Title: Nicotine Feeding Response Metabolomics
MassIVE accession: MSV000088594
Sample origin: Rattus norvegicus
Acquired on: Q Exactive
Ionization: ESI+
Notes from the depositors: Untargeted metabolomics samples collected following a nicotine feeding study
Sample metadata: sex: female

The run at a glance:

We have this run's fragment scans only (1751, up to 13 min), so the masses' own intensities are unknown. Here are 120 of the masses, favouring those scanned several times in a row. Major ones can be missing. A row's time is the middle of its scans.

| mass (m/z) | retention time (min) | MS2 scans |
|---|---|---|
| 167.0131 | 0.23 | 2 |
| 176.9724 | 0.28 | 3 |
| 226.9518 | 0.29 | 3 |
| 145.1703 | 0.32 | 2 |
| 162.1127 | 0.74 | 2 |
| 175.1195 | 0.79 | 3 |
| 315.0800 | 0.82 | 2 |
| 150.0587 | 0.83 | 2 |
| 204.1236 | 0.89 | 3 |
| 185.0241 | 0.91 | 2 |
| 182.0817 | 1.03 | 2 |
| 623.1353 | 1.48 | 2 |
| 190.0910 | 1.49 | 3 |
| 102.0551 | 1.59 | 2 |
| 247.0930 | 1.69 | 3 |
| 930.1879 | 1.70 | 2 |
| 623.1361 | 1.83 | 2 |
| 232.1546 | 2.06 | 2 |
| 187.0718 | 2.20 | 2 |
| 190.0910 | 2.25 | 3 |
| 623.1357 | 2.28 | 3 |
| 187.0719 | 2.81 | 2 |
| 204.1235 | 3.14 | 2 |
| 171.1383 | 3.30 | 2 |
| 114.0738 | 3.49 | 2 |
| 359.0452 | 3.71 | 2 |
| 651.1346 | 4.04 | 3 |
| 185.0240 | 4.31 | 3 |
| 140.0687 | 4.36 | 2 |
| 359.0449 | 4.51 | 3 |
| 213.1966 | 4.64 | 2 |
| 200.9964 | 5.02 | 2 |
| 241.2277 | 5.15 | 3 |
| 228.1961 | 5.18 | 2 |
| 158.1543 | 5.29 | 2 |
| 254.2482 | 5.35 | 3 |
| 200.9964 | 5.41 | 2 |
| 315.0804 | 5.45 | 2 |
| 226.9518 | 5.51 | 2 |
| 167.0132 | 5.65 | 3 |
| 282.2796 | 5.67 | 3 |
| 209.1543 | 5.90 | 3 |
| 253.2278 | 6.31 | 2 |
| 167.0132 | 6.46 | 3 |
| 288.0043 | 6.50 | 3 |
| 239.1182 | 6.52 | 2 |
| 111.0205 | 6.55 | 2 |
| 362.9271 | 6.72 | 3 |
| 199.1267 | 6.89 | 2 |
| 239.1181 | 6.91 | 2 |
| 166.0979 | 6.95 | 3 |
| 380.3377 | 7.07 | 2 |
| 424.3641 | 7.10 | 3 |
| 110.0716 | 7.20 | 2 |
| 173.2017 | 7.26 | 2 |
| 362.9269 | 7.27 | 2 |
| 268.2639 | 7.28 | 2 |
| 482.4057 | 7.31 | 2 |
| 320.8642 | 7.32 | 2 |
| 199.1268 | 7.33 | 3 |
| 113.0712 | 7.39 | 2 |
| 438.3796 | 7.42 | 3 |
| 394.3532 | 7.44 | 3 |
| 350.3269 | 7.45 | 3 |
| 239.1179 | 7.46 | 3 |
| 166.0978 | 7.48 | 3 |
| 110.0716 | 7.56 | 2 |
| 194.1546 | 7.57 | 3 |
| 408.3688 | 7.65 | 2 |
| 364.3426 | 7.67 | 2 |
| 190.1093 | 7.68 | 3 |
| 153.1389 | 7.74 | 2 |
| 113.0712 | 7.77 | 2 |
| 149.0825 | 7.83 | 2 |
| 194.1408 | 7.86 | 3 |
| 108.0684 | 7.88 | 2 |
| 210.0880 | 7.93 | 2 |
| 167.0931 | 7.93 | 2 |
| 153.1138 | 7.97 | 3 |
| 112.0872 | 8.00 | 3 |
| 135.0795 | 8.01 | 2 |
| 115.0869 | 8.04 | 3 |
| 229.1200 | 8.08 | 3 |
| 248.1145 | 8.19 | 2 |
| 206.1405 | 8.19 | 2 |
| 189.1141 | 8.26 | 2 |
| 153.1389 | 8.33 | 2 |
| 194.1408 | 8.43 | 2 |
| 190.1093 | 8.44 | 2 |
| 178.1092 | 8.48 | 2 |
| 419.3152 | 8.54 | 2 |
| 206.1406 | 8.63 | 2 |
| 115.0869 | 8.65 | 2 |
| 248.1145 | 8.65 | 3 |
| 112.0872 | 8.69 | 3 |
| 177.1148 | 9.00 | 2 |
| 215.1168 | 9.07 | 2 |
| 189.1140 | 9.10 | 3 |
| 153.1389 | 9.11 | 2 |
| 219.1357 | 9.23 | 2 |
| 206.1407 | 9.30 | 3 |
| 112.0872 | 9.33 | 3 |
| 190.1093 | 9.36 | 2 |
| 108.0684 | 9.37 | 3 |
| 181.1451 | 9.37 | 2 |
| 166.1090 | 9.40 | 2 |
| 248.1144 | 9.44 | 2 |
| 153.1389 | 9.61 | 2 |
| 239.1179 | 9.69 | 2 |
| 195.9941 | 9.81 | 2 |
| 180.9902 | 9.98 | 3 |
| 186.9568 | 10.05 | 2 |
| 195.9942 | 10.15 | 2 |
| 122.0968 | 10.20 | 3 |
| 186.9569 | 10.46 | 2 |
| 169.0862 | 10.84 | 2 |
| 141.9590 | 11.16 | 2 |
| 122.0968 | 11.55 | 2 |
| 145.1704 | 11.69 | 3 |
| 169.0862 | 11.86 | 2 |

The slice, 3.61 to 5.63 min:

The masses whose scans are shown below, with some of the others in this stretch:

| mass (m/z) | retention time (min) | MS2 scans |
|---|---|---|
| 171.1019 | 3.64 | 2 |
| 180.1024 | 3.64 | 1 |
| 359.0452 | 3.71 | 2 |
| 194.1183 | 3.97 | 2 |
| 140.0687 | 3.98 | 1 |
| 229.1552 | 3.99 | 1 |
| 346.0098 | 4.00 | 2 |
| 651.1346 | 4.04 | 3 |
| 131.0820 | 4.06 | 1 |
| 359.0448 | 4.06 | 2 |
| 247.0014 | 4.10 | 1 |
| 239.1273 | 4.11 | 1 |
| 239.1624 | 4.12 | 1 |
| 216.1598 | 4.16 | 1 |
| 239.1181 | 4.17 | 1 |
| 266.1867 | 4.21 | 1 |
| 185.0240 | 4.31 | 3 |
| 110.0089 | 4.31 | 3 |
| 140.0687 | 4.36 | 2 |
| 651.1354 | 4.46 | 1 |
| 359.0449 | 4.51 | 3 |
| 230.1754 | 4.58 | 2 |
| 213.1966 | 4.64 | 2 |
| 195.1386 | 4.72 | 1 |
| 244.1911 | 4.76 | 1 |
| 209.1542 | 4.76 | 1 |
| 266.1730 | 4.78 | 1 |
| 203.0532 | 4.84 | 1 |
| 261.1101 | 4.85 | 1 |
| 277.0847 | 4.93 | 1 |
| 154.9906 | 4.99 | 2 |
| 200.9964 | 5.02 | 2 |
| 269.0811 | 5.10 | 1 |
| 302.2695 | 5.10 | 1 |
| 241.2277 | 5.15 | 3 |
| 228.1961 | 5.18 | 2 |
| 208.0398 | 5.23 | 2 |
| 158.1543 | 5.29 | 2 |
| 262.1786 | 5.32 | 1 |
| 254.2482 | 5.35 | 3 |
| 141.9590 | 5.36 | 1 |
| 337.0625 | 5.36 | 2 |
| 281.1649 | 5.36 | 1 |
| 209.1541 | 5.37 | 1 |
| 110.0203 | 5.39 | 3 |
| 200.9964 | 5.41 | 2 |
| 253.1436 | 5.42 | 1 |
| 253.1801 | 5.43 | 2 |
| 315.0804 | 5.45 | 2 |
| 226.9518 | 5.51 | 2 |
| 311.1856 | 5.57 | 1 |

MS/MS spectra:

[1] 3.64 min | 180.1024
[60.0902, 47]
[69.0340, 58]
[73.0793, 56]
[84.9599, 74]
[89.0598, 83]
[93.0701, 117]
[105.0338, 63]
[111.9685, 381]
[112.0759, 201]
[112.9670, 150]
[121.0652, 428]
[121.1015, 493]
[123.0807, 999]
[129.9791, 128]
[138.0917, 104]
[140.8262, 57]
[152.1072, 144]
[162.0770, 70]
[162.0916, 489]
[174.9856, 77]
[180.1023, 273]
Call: Likely formula C10H13NO2 ([M+H]+, ion C10H14NO2+). Confidence 0.74.
Fragment ions: 69.0340 C4H5O+ loss of C6H9NO; 93.0701 C7H9+ loss of C3H5NO2; 105.0338 C7H5O+ loss of C3H9NO; 112.0759 C6H10NO+ loss of C4H4O; 121.0652 C8H9O+ loss of C2H5NO; 121.1015 C9H13+ loss of CHNO2; 123.0807 C8H11O+ loss of C2H3NO; 138.0917 C8H12NO+ loss of C2H2O; 152.1072 C9H14NO+ loss of CO; 162.0916 C10H12NO+ loss of H2O; 180.1023 C10H14NO2+ precursor

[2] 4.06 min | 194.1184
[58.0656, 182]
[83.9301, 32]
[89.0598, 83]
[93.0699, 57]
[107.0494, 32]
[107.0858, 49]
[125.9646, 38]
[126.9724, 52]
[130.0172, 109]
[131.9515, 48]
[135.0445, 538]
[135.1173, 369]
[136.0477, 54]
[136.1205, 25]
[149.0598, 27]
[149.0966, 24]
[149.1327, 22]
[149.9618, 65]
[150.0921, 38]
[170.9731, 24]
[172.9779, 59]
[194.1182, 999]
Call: Ion formula probably C11H16NO2+. Confidence 0.66.
Candidates for C11H16NO2 [M]+, with the chance of each: (3-carboxyphenyl)methyl-trimethylazanium, C[N+](C)(C)Cc1cccc(C(=O)O)c1, p=0.45; (4-carboxyphenyl)methyl-trimethylazanium, C[N+](C)(C)Cc1ccc(C(=O)O)cc1, p=0.05; something else, p=0.50
Fragment ions: 58.0656 C3H8N+ loss of C8H8O2; 93.0699 C7H9+ loss of C4H7NO2; 107.0494 C7H7O+ loss of C4H9NO; 107.0858 C8H11+ loss of C3H5NO2; 135.0445 C8H7O2+ loss of C3H9N; 135.1173 C10H15+ loss of CHNO2; 149.0598 C9H9O2+ loss of C2H7N; 149.0966 C10H13O+ loss of CH3NO; 150.0921 C9H12NO+ loss of C2H4O; 194.1182 C11H16NO2+ precursor

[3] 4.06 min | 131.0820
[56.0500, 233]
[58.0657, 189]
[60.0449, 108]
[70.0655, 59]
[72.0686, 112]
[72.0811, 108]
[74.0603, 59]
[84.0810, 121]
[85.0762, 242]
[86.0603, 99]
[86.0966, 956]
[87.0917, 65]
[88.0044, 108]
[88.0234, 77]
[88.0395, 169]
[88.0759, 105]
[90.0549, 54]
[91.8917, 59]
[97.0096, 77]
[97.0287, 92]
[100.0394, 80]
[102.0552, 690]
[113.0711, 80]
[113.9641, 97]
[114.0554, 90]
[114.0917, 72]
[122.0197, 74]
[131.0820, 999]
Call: Likely formula C5H10N2O2 ([M+H]+, ion C5H11N2O2+). Confidence 0.87.
Candidates for C5H10N2O2 [M+H]+, with the chance of each: 2-imidazolidin-1-ylacetic acid, O=C(O)CN1CCNC1, p=0.26; something else, p=0.74
Fragment ions: 56.0500 C3H6N+ loss of C2H5NO2; 58.0657 C3H8N+ loss of C2H3NO2; 60.0449 C2H6NO+ loss of C3H5NO; 70.0655 C4H8N+ loss of CH3NO2; 72.0811 C4H10N+ loss of CHNO2; 74.0603 C3H8NO+ loss of C2H3NO; 85.0762 C4H9N2+ loss of CH2O2; 86.0603 C4H8NO+ loss of CH3NO; 87.0917 C4H11N2+ loss of CO2; 88.0395 C3H6NO2+ loss of C2H5N; 88.0759 C4H10NO+ loss of HNCO; 90.0549 C3H8NO2+ loss of C2H3N; 100.0394 C4H6NO2+ loss of CH5N; 102.0552 C4H8NO2+ loss of CH3N; 113.0711 C5H9N2O+ loss of H2O; 114.0554 C5H8NO2+ loss of NH3; 131.0820 C5H11N2O2+ precursor

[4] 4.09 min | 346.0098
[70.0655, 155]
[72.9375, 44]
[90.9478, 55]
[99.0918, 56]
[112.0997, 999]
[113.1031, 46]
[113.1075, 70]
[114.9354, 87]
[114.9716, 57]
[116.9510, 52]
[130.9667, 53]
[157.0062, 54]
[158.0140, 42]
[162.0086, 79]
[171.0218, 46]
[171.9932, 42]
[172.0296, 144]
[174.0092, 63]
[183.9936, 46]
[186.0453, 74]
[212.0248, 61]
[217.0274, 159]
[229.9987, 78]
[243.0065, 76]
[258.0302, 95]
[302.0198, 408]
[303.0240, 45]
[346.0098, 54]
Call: Mass differences fit CO2 to 302.0198. Fragments with one fitting formula: 113.1075 C6H13N2+, 99.0918 C5H11N2+, 70.0655 C4H8N+.

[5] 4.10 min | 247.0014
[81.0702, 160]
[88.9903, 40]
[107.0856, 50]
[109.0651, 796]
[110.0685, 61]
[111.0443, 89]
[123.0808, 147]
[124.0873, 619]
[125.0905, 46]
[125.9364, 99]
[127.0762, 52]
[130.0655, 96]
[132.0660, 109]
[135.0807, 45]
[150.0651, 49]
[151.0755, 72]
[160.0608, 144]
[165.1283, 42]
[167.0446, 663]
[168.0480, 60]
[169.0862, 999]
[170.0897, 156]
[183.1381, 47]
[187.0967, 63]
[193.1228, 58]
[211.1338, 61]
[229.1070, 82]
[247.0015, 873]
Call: Mass differences fit SO3 to 167.0446. Fragments with one fitting formula: 111.0443 C6H7O2+.

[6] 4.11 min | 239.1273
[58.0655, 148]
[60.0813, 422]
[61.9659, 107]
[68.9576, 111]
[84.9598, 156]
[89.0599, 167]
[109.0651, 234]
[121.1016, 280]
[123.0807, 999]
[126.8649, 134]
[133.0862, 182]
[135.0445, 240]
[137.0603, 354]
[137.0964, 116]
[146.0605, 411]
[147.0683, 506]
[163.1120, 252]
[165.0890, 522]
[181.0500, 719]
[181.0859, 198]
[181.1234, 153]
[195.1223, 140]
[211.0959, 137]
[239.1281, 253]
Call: Ion formula probably C13H19O4+. This scan alone may not settle the call. Confidence 0.78.
Fragment ions: 89.0599 C4H9O2+ loss of C9H10O2; 109.0651 C7H9O+ loss of C6H10O3; 121.1016 C9H13+ loss of C4H6O4; 123.0807 C8H11O+ loss of C5H8O3; 133.0862 C6H13O3+ loss of C7H6O; 135.0445 C8H7O2+ loss of C5H12O2; 137.0603 C8H9O2+ loss of C5H10O2; 137.0964 C9H13O+ loss of C4H6O3; 163.1120 C11H15O+ loss of C2H4O3; 181.0500 C9H9O4+ loss of C4H10; 181.0859 C10H13O3+ loss of C3H6O; 181.1234 C11H17O2+ loss of C2H2O2; 239.1281 C13H19O4+ precursor

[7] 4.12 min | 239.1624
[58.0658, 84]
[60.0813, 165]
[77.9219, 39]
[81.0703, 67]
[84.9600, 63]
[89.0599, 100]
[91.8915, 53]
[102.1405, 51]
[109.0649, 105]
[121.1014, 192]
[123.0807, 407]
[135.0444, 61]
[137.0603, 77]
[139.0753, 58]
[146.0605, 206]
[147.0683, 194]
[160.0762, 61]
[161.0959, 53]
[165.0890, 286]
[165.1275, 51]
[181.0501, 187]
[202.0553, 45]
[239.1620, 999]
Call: Ion formula probably C12H24NaO3+. Another ion of the same compound would help confirm this.

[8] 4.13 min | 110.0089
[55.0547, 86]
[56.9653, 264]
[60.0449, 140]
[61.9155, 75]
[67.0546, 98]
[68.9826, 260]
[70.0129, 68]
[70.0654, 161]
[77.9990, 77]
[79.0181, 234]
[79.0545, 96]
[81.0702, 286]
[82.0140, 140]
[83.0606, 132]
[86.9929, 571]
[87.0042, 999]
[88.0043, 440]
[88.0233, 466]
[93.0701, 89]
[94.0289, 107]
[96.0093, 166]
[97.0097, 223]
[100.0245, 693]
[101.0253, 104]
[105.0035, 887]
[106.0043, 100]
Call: Likely magnesium adduct ion: MgC3H4NO2+. Confidence 0.88.

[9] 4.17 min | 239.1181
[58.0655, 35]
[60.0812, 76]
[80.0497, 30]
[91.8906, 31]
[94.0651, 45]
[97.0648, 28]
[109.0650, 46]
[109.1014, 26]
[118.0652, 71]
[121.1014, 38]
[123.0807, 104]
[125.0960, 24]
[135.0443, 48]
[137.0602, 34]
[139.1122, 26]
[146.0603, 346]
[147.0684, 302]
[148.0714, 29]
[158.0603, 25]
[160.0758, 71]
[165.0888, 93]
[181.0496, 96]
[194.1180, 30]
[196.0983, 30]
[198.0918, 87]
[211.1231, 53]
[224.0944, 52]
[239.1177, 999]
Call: Likely formula C15H14N2O ([M+H]+, ion C15H15N2O+). This scan alone may not settle the call. Confidence 0.73.
Fragment ions: 58.0655 C3H8N+ loss of C12H7NO; 80.0497 C5H6N+ loss of C10H9NO; 94.0651 C6H8N+ loss of C9H7NO; 97.0648 C6H9O+ loss of C9H6N2; 109.0650 C7H9O+ loss of C8H6N2; 118.0652 C8H8N+ loss of C7H7NO; 123.0807 C8H11O+ loss of C7H4N2; 146.0603 C9H8NO+ loss of C6H7N; 147.0684 C9H9NO+•; 158.0603 C10H8NO+ loss of C5H7N; 160.0758 C10H10NO+ loss of C5H5N; 198.0918 C13H12NO+ loss of C2H3N; 211.1231 C14H15N2+ loss of CO; 224.0944 C14H12N2O+•; 239.1177 C15H15N2O+ precursor

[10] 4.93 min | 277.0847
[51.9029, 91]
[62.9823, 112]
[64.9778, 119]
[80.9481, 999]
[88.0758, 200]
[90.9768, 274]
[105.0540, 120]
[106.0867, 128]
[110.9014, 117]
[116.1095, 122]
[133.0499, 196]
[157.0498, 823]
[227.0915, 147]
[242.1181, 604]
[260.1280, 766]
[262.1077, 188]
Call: Fragments with one fitting formula: 157.0498 C7H9O4+, 133.0499 C5H9O4+, 106.0867 C4H12NO2+, 88.0758 C4H10NO+.

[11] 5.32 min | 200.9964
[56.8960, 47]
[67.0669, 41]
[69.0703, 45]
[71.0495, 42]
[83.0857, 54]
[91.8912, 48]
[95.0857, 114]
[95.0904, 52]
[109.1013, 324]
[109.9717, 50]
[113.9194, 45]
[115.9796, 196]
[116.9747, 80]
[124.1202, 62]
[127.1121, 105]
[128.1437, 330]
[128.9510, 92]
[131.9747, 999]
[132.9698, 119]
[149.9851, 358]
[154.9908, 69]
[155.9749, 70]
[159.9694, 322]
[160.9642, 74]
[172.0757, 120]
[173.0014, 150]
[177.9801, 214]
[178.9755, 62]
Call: Reads as inorganic or metal-containing ion. Confidence 0.80.

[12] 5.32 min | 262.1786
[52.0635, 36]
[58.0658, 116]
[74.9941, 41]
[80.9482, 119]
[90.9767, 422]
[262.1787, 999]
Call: Reads as inorganic or metal-containing ion. This scan alone may not settle the call. Confidence 0.78.

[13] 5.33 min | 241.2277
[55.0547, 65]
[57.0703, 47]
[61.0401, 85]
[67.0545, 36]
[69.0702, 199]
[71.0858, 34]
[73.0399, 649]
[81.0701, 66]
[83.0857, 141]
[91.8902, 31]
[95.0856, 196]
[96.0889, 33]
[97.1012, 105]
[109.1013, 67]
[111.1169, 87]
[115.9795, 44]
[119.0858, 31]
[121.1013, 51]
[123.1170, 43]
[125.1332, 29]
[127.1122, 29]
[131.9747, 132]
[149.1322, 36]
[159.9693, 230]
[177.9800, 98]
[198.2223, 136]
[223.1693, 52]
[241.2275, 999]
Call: Ion formula probably C14H29N2O+. Confidence 0.79.
Fragment ions: 55.0547 C4H7+ loss of C10H22N2O; 57.0703 C4H9+ loss of C10H20N2O; 67.0545 C5H7+ loss of C9H22N2O; 69.0702 C5H9+ loss of C9H20N2O; 71.0858 C5H11+ loss of C9H18N2O; 73.0399 C2H5N2O+ loss of C12H24; 81.0701 C6H9+ loss of C8H20N2O; 83.0857 C6H11+ loss of C8H18N2O; 95.0856 C7H11+ loss of C7H18N2O; 97.1012 C7H13+ loss of C7H16N2O; 109.1013 C8H13+ loss of C6H16N2O; 111.1169 C8H15+ loss of C6H14N2O; 119.0858 C9H11+; 121.1013 C9H13+; 123.1170 C9H15+ loss of C5H14N2O; 125.1332 C9H17+ loss of C5H12N2O; 127.1122 C8H15O+ loss of C6H14N2; 149.1322 C11H17+; 198.2223 C13H28N+ loss of HNCO; 241.2275 C14H29N2O+ precursor

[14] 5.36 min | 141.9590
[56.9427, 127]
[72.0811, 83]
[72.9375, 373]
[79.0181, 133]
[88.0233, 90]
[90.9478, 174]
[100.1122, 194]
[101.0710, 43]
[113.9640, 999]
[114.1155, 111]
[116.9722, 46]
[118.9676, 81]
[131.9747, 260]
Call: Reads as inorganic or metal-containing ion. Confidence 0.80.

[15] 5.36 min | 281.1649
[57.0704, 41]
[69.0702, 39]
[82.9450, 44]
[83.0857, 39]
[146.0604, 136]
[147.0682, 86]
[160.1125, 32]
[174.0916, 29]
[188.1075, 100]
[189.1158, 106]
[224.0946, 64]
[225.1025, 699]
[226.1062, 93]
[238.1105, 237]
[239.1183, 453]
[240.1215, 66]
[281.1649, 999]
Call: Ion formula probably C18H21N2O+. Confidence 0.73.
Fragment ions: 57.0704 C4H9+; 69.0702 C5H9+; 83.0857 C6H11+ loss of C12H10N2O; 146.0604 C9H8NO+ loss of C9H13N; 147.0682 C9H9NO+•; 160.1125 C11H14N+ loss of C7H7NO; 174.0916 C11H12NO+ loss of C7H9N; 188.1075 C12H14NO+ loss of C6H7N; 189.1158 C12H15NO+•; 225.1025 C14H13N2O+ loss of C4H8; 238.1105 C15H14N2O+•; 239.1183 C15H15N2O+ loss of C3H6; 281.1649 C18H21N2O+ precursor

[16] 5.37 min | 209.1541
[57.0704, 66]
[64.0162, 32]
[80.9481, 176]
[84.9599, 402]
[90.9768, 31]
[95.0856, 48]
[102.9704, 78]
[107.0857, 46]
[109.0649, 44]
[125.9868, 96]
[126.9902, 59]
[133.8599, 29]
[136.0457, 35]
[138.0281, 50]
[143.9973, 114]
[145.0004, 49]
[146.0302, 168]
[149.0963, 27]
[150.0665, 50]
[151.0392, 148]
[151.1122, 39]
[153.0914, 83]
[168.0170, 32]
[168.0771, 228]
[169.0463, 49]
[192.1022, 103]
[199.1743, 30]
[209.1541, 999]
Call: Composition C13H21O2+; not identified further. This scan alone may not settle the call. Much of the strong signal is not assigned to this ion.

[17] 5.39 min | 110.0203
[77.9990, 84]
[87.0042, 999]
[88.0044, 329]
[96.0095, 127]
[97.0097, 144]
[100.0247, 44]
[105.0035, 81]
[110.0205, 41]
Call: Reads as inorganic or metal-containing ion. Confidence 0.91.

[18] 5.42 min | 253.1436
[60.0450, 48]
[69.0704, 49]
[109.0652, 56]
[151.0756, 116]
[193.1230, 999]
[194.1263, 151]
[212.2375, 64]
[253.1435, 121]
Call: Likely formula C14H20O4 ([M+H]+, ion C14H21O4+). Confidence 0.88.
Fragment ions: 69.0704 C5H9+ loss of C9H12O4; 109.0652 C7H9O+ loss of C7H12O3; 151.0756 C9H11O2+ loss of C5H10O2; 193.1230 C12H17O2+ loss of C2H4O2; 253.1435 C14H21O4+ precursor

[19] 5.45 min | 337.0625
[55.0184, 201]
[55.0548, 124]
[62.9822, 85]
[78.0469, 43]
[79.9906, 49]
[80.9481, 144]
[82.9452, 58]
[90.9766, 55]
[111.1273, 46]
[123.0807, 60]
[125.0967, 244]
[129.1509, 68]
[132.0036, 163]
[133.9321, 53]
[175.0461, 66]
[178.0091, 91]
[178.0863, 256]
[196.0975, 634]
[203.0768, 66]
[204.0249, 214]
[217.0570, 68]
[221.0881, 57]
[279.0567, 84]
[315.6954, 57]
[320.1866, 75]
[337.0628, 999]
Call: Fragments with one fitting formula: 125.0967 C8H13O+, 123.0807 C8H11O+, 55.0548 C4H7+, 55.0184 C3H3O+.

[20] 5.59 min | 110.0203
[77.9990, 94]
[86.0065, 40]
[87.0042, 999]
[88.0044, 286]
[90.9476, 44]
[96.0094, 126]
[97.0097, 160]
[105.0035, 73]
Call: Reads as inorganic or metal-containing ion. Confidence 0.91.

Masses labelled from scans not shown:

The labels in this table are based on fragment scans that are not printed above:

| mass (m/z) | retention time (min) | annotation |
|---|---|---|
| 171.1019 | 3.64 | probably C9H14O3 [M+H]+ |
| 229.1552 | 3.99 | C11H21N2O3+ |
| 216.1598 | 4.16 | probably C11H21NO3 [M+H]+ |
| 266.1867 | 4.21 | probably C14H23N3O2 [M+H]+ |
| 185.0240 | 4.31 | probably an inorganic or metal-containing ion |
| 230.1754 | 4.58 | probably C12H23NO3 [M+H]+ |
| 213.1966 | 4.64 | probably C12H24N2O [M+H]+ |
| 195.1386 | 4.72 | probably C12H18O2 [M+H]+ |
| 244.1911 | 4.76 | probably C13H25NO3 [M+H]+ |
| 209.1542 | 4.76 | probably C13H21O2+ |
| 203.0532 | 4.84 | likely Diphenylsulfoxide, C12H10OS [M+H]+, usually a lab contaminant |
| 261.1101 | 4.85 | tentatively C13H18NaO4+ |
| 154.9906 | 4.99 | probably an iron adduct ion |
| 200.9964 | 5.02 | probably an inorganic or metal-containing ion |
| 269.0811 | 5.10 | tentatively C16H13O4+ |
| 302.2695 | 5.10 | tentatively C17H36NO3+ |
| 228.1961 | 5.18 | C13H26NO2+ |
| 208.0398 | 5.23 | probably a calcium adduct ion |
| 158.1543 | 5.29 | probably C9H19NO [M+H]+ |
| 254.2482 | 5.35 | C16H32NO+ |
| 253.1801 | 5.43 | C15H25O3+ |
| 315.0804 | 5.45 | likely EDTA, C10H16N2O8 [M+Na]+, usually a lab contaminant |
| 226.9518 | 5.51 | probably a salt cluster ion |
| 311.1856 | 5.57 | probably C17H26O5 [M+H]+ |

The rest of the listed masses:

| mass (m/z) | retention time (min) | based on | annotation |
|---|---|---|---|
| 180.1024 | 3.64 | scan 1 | probably C10H13NO2 [M+H]+ |
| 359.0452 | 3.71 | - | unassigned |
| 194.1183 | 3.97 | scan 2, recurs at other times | tentatively C11H16NO2+ (perhaps background, or a peak's tail) |
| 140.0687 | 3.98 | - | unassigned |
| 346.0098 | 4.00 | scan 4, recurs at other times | unassigned (perhaps background, or a peak's tail) |
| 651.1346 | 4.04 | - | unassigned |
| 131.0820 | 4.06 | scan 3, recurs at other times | probably C5H10N2O2 [M+H]+ (perhaps background, or a peak's tail) |
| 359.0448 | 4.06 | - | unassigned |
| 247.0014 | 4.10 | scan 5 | unassigned |
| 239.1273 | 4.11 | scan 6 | tentatively C13H19O4+ |
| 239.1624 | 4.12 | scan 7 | tentatively C12H24NaO3+ |
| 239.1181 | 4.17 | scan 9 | probably C15H14N2O [M+H]+ |
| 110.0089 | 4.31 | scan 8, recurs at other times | probably a magnesium adduct ion (perhaps background, or a peak's tail) |
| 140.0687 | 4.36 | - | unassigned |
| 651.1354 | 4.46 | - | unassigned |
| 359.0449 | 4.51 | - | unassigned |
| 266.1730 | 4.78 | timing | probably [M+Na]+ of the molecule that gives 244.1911 (C13H25NO3) |
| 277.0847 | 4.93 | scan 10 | unassigned |
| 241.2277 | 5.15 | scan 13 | tentatively C14H29N2O+ |
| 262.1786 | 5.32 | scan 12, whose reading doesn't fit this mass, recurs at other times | unassigned (perhaps background, or a peak's tail) |
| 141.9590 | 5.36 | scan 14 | probably an inorganic or metal-containing ion |
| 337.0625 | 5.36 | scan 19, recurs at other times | unassigned (perhaps background, or a peak's tail) |
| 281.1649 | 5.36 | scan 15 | tentatively C18H21N2O+ |
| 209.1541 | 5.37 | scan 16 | probably C13H21O2+ (the spectrum may be mixed) |
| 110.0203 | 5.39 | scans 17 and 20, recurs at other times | probably an inorganic or metal-containing ion (perhaps background, or a peak's tail) |
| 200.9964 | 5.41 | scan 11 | probably an inorganic or metal-containing ion |
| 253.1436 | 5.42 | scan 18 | probably C14H20O4 [M+H]+ |

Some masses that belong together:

- At 4.76 min, 2 masses probably come from one molecule, C13H25NO3: 244.1911 [M+H]+ and 266.1730 [M+Na]+.